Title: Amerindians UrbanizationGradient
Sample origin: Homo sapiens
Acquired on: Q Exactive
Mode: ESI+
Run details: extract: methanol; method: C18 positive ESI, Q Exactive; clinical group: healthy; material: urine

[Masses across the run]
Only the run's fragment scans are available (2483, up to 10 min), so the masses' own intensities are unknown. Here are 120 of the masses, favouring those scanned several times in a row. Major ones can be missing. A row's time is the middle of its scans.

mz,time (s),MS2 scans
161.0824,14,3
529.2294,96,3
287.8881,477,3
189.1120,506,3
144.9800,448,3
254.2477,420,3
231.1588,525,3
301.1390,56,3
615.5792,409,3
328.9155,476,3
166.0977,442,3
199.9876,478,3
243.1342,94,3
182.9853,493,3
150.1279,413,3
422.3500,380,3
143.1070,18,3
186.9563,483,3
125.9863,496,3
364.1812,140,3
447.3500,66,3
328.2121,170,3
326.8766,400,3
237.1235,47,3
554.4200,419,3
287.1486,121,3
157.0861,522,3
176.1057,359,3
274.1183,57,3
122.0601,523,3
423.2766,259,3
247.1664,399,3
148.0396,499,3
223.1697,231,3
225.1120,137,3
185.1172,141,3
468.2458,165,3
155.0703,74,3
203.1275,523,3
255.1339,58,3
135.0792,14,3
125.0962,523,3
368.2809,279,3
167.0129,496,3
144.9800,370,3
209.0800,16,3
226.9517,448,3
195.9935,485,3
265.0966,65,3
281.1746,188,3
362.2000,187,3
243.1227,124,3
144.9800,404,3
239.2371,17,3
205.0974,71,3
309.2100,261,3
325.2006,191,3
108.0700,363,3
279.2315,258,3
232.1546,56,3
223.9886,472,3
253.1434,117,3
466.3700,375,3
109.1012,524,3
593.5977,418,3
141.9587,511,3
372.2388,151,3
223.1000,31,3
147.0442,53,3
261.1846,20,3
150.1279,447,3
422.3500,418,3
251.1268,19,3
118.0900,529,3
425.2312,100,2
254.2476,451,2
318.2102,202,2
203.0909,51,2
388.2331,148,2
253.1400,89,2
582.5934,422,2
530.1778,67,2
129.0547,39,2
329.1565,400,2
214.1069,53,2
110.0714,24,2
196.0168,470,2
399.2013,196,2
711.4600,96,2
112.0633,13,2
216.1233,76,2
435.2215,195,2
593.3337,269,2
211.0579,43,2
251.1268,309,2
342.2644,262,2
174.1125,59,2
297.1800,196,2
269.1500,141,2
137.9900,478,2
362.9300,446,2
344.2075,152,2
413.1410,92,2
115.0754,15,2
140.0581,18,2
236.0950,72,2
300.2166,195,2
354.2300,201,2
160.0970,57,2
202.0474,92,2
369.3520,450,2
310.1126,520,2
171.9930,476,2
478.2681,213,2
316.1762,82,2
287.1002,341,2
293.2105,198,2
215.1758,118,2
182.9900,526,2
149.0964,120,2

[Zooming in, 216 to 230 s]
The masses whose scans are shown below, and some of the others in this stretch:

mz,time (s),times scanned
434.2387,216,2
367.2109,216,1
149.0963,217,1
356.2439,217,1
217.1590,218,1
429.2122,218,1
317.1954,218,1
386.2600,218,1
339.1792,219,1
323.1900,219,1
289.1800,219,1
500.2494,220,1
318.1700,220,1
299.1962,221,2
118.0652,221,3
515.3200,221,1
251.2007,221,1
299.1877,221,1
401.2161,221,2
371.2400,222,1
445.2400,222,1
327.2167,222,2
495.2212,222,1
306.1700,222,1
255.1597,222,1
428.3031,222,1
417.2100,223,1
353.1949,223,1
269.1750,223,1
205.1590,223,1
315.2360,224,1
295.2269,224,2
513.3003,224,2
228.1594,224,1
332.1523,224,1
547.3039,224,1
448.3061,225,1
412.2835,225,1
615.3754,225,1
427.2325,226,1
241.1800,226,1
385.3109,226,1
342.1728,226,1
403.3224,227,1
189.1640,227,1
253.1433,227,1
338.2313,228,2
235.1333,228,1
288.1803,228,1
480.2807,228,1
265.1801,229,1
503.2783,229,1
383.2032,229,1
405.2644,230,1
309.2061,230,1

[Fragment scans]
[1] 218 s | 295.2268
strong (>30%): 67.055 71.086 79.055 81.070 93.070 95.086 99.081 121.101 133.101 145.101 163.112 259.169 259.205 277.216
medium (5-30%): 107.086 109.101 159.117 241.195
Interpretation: The ion is C18H31O3+.
Assigned peaks: 277.216 C18H29O2+ (loss of H2O) | 259.205 C18H27O+ (loss of 2 H2O) | 241.195 C18H25+ (loss of 3 H2O) | 163.112 C11H15O+ (loss of C7H16O2) | 159.117 C12H15+ | 145.101 C11H13+ | 109.101 C8H13+ (loss of C10H18O3) | 107.086 C8H11+ (loss of C10H20O3) | 99.081 C6H11O+ (loss of C12H20O2) | 95.086 C7H11+ | 93.070 C7H9+ | 81.070 C6H9+ | 79.055 C6H7+ | 71.086 C5H11+ | 67.055 C5H7+

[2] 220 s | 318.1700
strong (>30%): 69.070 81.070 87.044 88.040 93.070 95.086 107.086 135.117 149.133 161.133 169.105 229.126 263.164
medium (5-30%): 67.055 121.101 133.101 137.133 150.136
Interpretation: Low-mass fragments fit 161.133 C12H17+, 149.133 C11H17+, 137.133 C10H17+, 135.117 C10H15+, 107.086 C8H11+, 95.086 C7H11+, 93.070 C7H9+, 88.040 C3H6NO2+, 87.044 C4H7O2+, 81.070 C6H9+, 69.070 C5H9+, 67.055 C5H7+.

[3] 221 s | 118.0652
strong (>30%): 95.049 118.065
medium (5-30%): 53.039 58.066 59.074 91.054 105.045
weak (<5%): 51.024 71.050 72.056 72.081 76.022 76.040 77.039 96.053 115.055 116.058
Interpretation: The ion is C8H8N+.

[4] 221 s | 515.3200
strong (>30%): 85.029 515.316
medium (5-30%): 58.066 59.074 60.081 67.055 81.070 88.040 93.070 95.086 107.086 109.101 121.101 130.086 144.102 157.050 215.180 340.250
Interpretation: Low-mass fragments fit 109.101 C8H13+, 107.086 C8H11+, 95.086 C7H11+, 93.070 C7H9+, 88.040 C3H6NO2+, 85.029 C4H5O2+, 81.070 C6H9+, 67.055 C5H7+, 60.081 C3H10N+, 58.066 C3H8N+. Often a marker: 85.029 (the acylcarnitine marker); isomers are possible.

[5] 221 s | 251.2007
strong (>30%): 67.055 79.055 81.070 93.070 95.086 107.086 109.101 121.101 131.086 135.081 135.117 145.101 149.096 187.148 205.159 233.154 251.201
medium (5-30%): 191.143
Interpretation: The ion is C16H27O2+. Likely class: Fatty Acyls.
Assigned peaks: 251.201 C16H27O2+ (precursor) | 205.159 C14H21O+ (loss of C2H6O) | 191.143 C13H19O+ (loss of C3H8O) | 187.148 C14H19+ | 149.096 C10H13O+ (loss of C6H14O) | 135.117 C10H15+ (loss of C6H12O2) | 135.081 C9H11O+ (loss of C7H16O) | 131.086 C10H11+ | 109.101 C8H13+ (loss of C8H14O2) | 107.086 C8H11+ (loss of C8H16O2) | 95.086 C7H11+ (loss of C9H16O2) | 93.070 C7H9+ (loss of C9H18O2) | 81.070 C6H9+ (loss of C10H18O2) | 79.055 C6H7+ (loss of C10H20O2) | 67.055 C5H7+ (loss of C11H20O2)

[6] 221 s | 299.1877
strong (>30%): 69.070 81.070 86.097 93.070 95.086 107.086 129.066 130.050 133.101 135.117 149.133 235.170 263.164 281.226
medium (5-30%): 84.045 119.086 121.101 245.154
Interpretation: Low-mass fragments fit 149.133 C11H17+, 135.117 C10H15+, 119.086 C9H11+, 107.086 C8H11+, 95.086 C7H11+, 93.070 C7H9+, 86.097 C5H12N+, 84.045 C4H6NO+, 81.070 C6H9+, 69.070 C5H9+. Often a marker: 86.097 (leucine or isoleucine immonium), 84.045 (glutamate or glutamine fragment); isomers are possible.

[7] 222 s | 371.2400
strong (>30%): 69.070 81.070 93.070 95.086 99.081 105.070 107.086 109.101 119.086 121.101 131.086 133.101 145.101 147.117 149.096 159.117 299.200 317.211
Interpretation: Low-mass fragments fit 159.117 C12H15+, 147.117 C11H15+, 145.101 C11H13+, 131.086 C10H11+, 119.086 C9H11+, 109.101 C8H13+, 107.086 C8H11+, 105.070 C8H9+, 95.086 C7H11+, 93.070 C7H9+, 81.070 C6H9+, 69.070 C5H9+.

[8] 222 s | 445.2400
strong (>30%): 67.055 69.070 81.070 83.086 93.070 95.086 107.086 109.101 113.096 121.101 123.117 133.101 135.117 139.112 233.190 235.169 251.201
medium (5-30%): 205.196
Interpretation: The ion is C22H37O9+.
Assigned peaks: 251.201 C16H27O2+ (loss of C6H10O7) | 235.169 C15H23O2+ | 233.190 C16H25O+ | 205.196 C15H25+ | 139.112 C9H15O+ | 135.117 C10H15+ | 123.117 C9H15+ | 113.096 C7H13O+ | 109.101 C8H13+ | 107.086 C8H11+ | 95.086 C7H11+ | 93.070 C7H9+ | 83.086 C6H11+ | 81.070 C6H9+ | 69.070 C5H9+ | 67.055 C5H7+

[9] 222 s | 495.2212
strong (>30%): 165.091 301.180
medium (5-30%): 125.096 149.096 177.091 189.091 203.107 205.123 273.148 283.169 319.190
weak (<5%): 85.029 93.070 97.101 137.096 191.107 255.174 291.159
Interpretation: The ion is C25H35O10+.
Assigned peaks: 319.190 C19H27O4+ (loss of C6H8O6) | 301.180 C19H25O3+ (loss of C6H10O7) | 283.169 C19H23O2+ | 273.148 C17H21O3+ | 205.123 C13H17O2+ | 203.107 C13H15O2+ | 191.107 C12H15O2+ | 189.091 C12H13O2+ | 177.091 C11H13O2+ | 165.091 C10H13O2+ | 149.096 C10H13O+ | 125.096 C8H13O+ | 97.101 C7H13+ | 85.029 C4H5O2+

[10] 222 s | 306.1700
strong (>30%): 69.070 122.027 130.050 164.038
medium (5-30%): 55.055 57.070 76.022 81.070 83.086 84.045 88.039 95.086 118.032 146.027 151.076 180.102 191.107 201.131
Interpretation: Low-mass fragments fit 130.050 C5H8NO3+, 95.086 C7H11+, 88.039 C3H6NO2+, 84.045 C4H6NO+, 83.086 C6H11+, 81.070 C6H9+, 69.070 C5H9+, 57.070 C4H9+, 55.055 C4H7+.

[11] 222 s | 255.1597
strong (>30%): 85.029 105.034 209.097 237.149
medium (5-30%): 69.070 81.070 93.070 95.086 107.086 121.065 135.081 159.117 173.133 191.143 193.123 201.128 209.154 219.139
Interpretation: The ion is C14H23O4+.
Assigned peaks: 237.149 C14H21O3+ (loss of H2O) | 219.139 C14H19O2+ (loss of 2 H2O) | 209.154 C13H21O2+ (loss of CH2O2) | 201.128 C14H17O+ (loss of 3 H2O) | 193.123 C12H17O2+ (loss of C2H6O2) | 191.143 C13H19O+ (loss of CH2O2 + H2O) | 173.133 C13H17+ | 159.117 C12H15+ | 135.081 C9H11O+ (loss of C5H12O3) | 121.065 C8H9O+ (loss of C6H14O3) | 107.086 C8H11+ (loss of C6H12O4) | 105.034 C7H5O+ | 95.086 C7H11+ (loss of C7H12O4) | 93.070 C7H9+ (loss of C7H14O4) | 85.029 C4H5O2+ (loss of C10H18O2) | 81.070 C6H9+ (loss of C8H14O4) | 69.070 C5H9+ (loss of C9H14O4)

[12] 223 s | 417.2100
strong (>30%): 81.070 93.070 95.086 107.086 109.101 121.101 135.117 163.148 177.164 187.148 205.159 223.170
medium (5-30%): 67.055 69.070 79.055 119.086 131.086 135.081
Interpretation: Tentative composition C20H33O9+.
Assigned peaks: 223.170 C14H23O2+ (loss of C6H10O7) | 205.159 C14H21O+ | 187.148 C14H19+ | 177.164 C13H21+ | 163.148 C12H19+ | 135.117 C10H15+ | 135.081 C9H11O+ | 131.086 C10H11+ | 119.086 C9H11+ | 109.101 C8H13+ | 107.086 C8H11+ | 95.086 C7H11+ | 93.070 C7H9+ | 81.070 C6H9+ | 79.055 C6H7+ | 69.070 C5H9+ | 67.055 C5H7+

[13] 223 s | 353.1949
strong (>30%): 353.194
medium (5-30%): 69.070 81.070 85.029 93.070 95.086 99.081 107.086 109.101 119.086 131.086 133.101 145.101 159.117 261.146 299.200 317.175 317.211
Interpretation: The ion is C19H29O6+. A better scan would help confirm this.
Assigned peaks: 353.194 C19H29O6+ (precursor) | 317.175 C19H25O4+ (loss of 2 H2O) | 159.117 C12H15+ (loss of C7H14O6) | 145.101 C11H13+ | 131.086 C10H11+ | 119.086 C9H11+ | 109.101 C8H13+ | 107.086 C8H11+ | 99.081 C6H11O+ | 95.086 C7H11+ | 93.070 C7H9+ | 85.029 C4H5O2+ | 81.070 C6H9+ | 69.070 C5H9+

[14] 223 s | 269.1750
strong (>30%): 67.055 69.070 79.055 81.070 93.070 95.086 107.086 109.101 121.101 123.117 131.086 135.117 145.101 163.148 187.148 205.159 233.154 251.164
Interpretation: The ion is C15H25O4+.
Assigned peaks: 251.164 C15H23O3+ (loss of H2O) | 233.154 C15H21O2+ (loss of 2 H2O) | 205.159 C14H21O+ (loss of CH2O2 + H2O) | 187.148 C14H19+ | 163.148 C12H19+ (loss of C3H6O4) | 145.101 C11H13+ | 135.117 C10H15+ (loss of C5H10O4) | 131.086 C10H11+ | 123.117 C9H15+ (loss of C6H10O4) | 109.101 C8H13+ (loss of C7H12O4) | 107.086 C8H11+ (loss of C7H14O4) | 95.086 C7H11+ (loss of C8H14O4) | 93.070 C7H9+ (loss of C8H16O4) | 81.070 C6H9+ (loss of C9H16O4) | 79.055 C6H7+ (loss of C9H18O4) | 69.070 C5H9+ | 67.055 C5H7+

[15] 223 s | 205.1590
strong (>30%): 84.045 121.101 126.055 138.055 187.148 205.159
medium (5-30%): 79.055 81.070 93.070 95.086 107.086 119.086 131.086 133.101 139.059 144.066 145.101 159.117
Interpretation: The ion is C14H21O+.
Assigned peaks: 205.159 C14H21O+ (precursor) | 187.148 C14H19+ (loss of H2O) | 159.117 C12H15+ (loss of C2H6O) | 145.101 C11H13+ (loss of C3H8O) | 131.086 C10H11+ (loss of C4H10O) | 119.086 C9H11+ (loss of C5H10O) | 107.086 C8H11+ (loss of C6H10O) | 95.086 C7H11+ (loss of C7H10O) | 93.070 C7H9+ (loss of C7H12O) | 81.070 C6H9+ (loss of C8H12O) | 79.055 C6H7+ (loss of C8H14O)

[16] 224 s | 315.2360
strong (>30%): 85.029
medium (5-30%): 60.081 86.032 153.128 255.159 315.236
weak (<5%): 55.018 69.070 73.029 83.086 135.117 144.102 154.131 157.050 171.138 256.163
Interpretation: The ion is C17H32NO4+. The selected precursor is its M+1 isotope peak.

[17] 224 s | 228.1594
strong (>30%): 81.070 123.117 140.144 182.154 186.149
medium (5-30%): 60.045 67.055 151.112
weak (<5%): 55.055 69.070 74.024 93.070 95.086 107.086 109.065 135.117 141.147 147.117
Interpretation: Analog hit: 1-acetamido-4-methylcyclohexane-1-carboxylic acid | CC(=O)NC1(C(=O)O)CCC(C)CC1 | [M+H]+ | delta +28.0313 | +C2H4. (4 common, 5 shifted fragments) Formula C12H21NO3, [M+H]+. The link is tentative.
Assigned peaks: 186.149 C10H20NO2+ (loss of C2H2O) | 182.154 C11H20NO+ (loss of CH2O2) | 140.144 C9H18N+ (loss of C3H4O3) | 123.117 C9H15+ (loss of C3H7NO3) | 95.086 C7H11+ (loss of C5H11NO3) | 93.070 C7H9+ (loss of C5H13NO3) | 81.070 C6H9+ (loss of C6H13NO3) | 69.070 C5H9+ (loss of C7H13NO3) | 67.055 C5H7+ (loss of C7H15NO3) | 60.045 C2H6NO+ (loss of C10H16O2) | 55.055 C4H7+ (loss of C8H15NO3)

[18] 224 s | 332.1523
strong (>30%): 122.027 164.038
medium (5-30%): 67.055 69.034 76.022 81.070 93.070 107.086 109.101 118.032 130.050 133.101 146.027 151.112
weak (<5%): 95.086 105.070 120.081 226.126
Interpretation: Ion C15H26NO5S+, likely [M+H]+ of C15H25NO5S; structure open. A better scan would help confirm this.
Assigned peaks: 164.038 C5H10NO3S+ (loss of C10H16O2) | 151.112 C10H15O+ (loss of C5H11NO4S) | 146.027 C5H8NO2S+ (loss of C10H18O3) | 130.050 C5H8NO3+ | 122.027 C3H8NO2S+ | 120.081 C8H10N+ | 118.032 C4H8NOS+ | 109.101 C8H13+ | 107.086 C8H11+ | 105.070 C8H9+ | 95.086 C7H11+ | 93.070 C7H9+ | 81.070 C6H9+ | 76.022 C2H6NS+ | 69.034 C4H5O+ | 67.055 C5H7+

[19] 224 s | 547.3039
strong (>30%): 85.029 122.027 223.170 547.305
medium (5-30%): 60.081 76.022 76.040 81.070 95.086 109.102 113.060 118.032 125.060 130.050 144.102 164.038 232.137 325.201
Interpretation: Ion C26H47N2O8S+, likely [M+NH4]+ of C26H43NO8S; structure open. Likely class: Steroids and steroid derivatives. A better scan would help confirm this.
Candidates for C26H43NO8S [M+NH4]+, with the chance of each: CC(CCC(=O)NCC(=O)O)C1CCC2C3C(O)CC4CC(OS(=O)(=O)O)CCC4(C)C3CCC12C (0.17) | glycodeoxycholic acid 3-sulfate, CC(CCC(=O)NCC(=O)O)C1CCC2C3CCC4CC(OS(=O)(=O)O)CCC4(C)C3CC(O)C12C (0.04) | glycochenodeoxycholic acid 7-sulfate, CC(CCC(=O)NCC(=O)O)C1CCC2C3C(OS(=O)(=O)O)CC4CC(O)CCC4(C)C3CCC12C (0.03) | something else (0.76)
Assigned peaks: 547.305 C26H47N2O8S+ (precursor) | 325.201 C18H29O5+ | 232.137 C11H22NO2S+ | 223.170 C14H23O2+ | 164.038 C5H10NO3S+ | 144.102 C7H14NO2+ | 130.050 C5H8NO3+ | 125.060 C7H9O2+ | 122.027 C3H8NO2S+ | 118.032 C4H8NOS+ | 113.060 C6H9O2+ | 109.102 C8H13+ | 95.086 C7H11+ | 85.029 C4H5O2+ | 81.070 C6H9+ | 76.040 C2H6NO2+ | 76.022 C2H6NS+ | 60.081 C3H10N+

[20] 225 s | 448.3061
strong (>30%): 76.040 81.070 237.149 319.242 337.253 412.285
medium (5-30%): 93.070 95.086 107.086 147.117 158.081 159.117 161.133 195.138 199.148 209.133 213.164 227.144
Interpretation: The ion is C26H42NO5+.
Assigned peaks: 412.285 C26H38NO3+ (loss of 2 H2O) | 337.253 C24H33O+ | 319.242 C24H31+ | 237.149 C14H21O3+ | 227.144 C16H19O+ | 213.164 C16H21+ | 209.133 C16H17+ | 199.148 C15H19+ | 195.138 C12H19O2+ | 161.133 C12H17+ | 159.117 C12H15+ | 158.081 C7H12NO3+ | 147.117 C11H15+ | 107.086 C8H11+ | 95.086 C7H11+ | 93.070 C7H9+ | 81.070 C6H9+ | 76.040 C2H6NO2+

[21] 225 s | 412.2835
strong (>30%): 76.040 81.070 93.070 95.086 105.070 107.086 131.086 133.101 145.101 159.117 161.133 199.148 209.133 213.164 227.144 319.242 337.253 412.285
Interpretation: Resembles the [M+H-2H2O]+ spectrum of Glycoursodeoxycholic acid (CC(CCC(=O)NCC(=O)O)C1CCC2C3C(O)CC4CC(O)CCC4(C)C3CCC12C, m/z 414.3003); the precursor differs by -H2. (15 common, 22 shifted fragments) That gives C26H38NO3+. The scaffold is a hypothesis.
Assigned peaks: 412.285 C26H38NO3+ (precursor) | 337.253 C24H33O+ (loss of C2H5NO2) | 319.242 C24H31+ (loss of C2H7NO3) | 227.144 C16H19O+ (loss of C10H19NO2) | 213.164 C16H21+ (loss of C10H17NO3) | 209.133 C16H17+ | 199.148 C15H19+ | 161.133 C12H17+ | 159.117 C12H15+ | 145.101 C11H13+ | 131.086 C10H11+ | 107.086 C8H11+ | 105.070 C8H9+ | 95.086 C7H11+ | 93.070 C7H9+ | 81.070 C6H9+ | 76.040 C2H6NO2+

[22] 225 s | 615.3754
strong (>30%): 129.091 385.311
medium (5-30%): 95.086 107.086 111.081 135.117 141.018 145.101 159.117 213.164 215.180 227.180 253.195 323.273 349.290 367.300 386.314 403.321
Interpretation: Ion C32H55O11+, likely [M+H]+ of C32H54O11; structure open. Likely class: Steroids and steroid derivatives.
Assigned peaks: 403.321 C26H43O3+ | 385.311 C26H41O2+ | 323.273 C24H35+ | 253.195 C19H25+ | 227.180 C17H23+ | 215.180 C16H23+ | 213.164 C16H21+ | 159.117 C12H15+ | 145.101 C11H13+ | 141.018 C6H5O4+ | 135.117 C10H15+ | 129.091 C7H13O2+ | 111.081 C7H11O+ | 107.086 C8H11+ | 95.086 C7H11+

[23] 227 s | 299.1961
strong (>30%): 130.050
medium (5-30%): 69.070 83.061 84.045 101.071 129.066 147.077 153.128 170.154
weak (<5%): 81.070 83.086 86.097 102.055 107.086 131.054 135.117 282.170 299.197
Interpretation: The ion is C15H27N2O4+.
Assigned peaks: 299.197 C15H27N2O4+ (precursor) | 170.154 C10H20NO+ (loss of C5H7NO3) | 153.128 C10H17O+ (loss of C5H10N2O3) | 147.077 C5H11N2O3+ (loss of C10H16O) | 130.050 C5H8NO3+ (loss of C10H19NO) | 129.066 C5H9N2O2+ (loss of C10H18O2) | 101.071 C4H9N2O+ (loss of C11H18O3) | 84.045 C4H6NO+ | 83.086 C6H11+ | 83.061 C4H7N2+ | 69.070 C5H9+

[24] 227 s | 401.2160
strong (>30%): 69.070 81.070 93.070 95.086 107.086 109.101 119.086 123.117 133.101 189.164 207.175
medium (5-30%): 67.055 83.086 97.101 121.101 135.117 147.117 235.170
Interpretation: The ion is C20H33O8+.
Assigned peaks: 235.170 C15H23O2+ (loss of C5H10O6) | 207.175 C14H23O+ (loss of C6H10O7) | 189.164 C14H21+ | 147.117 C11H15+ | 135.117 C10H15+ | 123.117 C9H15+ | 119.086 C9H11+ | 109.101 C8H13+ | 107.086 C8H11+ | 97.101 C7H13+ | 95.086 C7H11+ | 93.070 C7H9+ | 83.086 C6H11+ | 81.070 C6H9+ | 69.070 C5H9+ | 67.055 C5H7+

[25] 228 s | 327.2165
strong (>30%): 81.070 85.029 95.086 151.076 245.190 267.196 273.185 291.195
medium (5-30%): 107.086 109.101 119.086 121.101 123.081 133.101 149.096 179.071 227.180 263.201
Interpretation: The ion is C18H31O5+. This ion alone may not settle the call.
Assigned peaks: 291.195 C18H27O3+ (loss of 2 H2O) | 273.185 C18H25O2+ (loss of 3 H2O) | 267.196 C16H27O3+ (loss of C2H4O2) | 263.201 C17H27O2+ (loss of CH2O2 + H2O) | 245.190 C17H25O+ | 227.180 C17H23+ | 179.071 C10H11O3+ | 151.076 C9H11O2+ (loss of C9H20O3) | 149.096 C10H13O+ (loss of C8H18O4) | 123.081 C8H11O+ | 119.086 C9H11+ | 109.101 C8H13+ | 107.086 C8H11+ | 95.086 C7H11+ | 85.029 C4H5O2+ | 81.070 C6H9+

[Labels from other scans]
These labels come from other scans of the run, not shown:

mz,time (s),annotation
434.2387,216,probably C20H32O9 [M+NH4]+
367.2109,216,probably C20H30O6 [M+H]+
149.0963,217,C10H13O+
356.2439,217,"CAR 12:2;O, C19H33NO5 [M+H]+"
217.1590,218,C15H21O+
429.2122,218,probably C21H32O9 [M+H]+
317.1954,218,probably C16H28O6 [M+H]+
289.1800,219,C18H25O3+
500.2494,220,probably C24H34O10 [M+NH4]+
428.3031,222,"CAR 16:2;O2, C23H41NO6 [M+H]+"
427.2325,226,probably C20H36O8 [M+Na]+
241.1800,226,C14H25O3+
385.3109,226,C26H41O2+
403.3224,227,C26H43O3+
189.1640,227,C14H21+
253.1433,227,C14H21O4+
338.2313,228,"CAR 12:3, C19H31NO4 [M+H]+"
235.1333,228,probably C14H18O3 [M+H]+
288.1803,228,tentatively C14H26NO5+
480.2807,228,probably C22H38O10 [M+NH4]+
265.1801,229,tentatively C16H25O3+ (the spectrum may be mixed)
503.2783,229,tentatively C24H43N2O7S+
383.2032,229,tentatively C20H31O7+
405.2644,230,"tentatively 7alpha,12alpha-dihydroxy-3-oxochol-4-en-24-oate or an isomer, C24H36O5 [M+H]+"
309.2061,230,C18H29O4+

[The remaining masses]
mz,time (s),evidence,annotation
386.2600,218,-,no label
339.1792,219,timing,probably [M+Na]+ of the molecule that gives 317.1954 (C16H28O6)
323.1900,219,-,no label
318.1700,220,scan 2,no label
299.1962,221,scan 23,C15H27N2O4+
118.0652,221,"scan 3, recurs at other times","probably C8H8N+ (perhaps background, or a peak's tail)"
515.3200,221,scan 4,no label
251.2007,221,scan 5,C16H27O2+
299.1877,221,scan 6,no label
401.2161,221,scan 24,C20H33O8+
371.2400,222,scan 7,no label
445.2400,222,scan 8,C22H37O9+
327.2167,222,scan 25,probably C18H31O5+
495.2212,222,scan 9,C25H35O10+
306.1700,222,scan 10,no label
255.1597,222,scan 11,C14H23O4+
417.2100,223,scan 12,tentatively C20H33O9+
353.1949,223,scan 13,probably C19H29O6+
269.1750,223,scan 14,C15H25O4+
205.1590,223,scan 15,C14H21O+
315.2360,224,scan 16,perhaps an isotope peak of C17H32NO4+
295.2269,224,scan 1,C18H31O3+
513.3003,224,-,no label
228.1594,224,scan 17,probably C12H21NO3 [M+H]+
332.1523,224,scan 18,probably C15H25NO5S [M+H]+
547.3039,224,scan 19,probably C26H43NO8S [M+NH4]+
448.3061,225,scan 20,C26H42NO5+
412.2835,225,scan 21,C26H38NO3+
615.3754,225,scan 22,probably C32H54O11 [M+H]+
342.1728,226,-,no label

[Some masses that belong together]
- At 218 s, 2 masses probably come from one molecule, C16H28O6: 317.1954 [M+H]+ and 339.1792 [M+Na]+.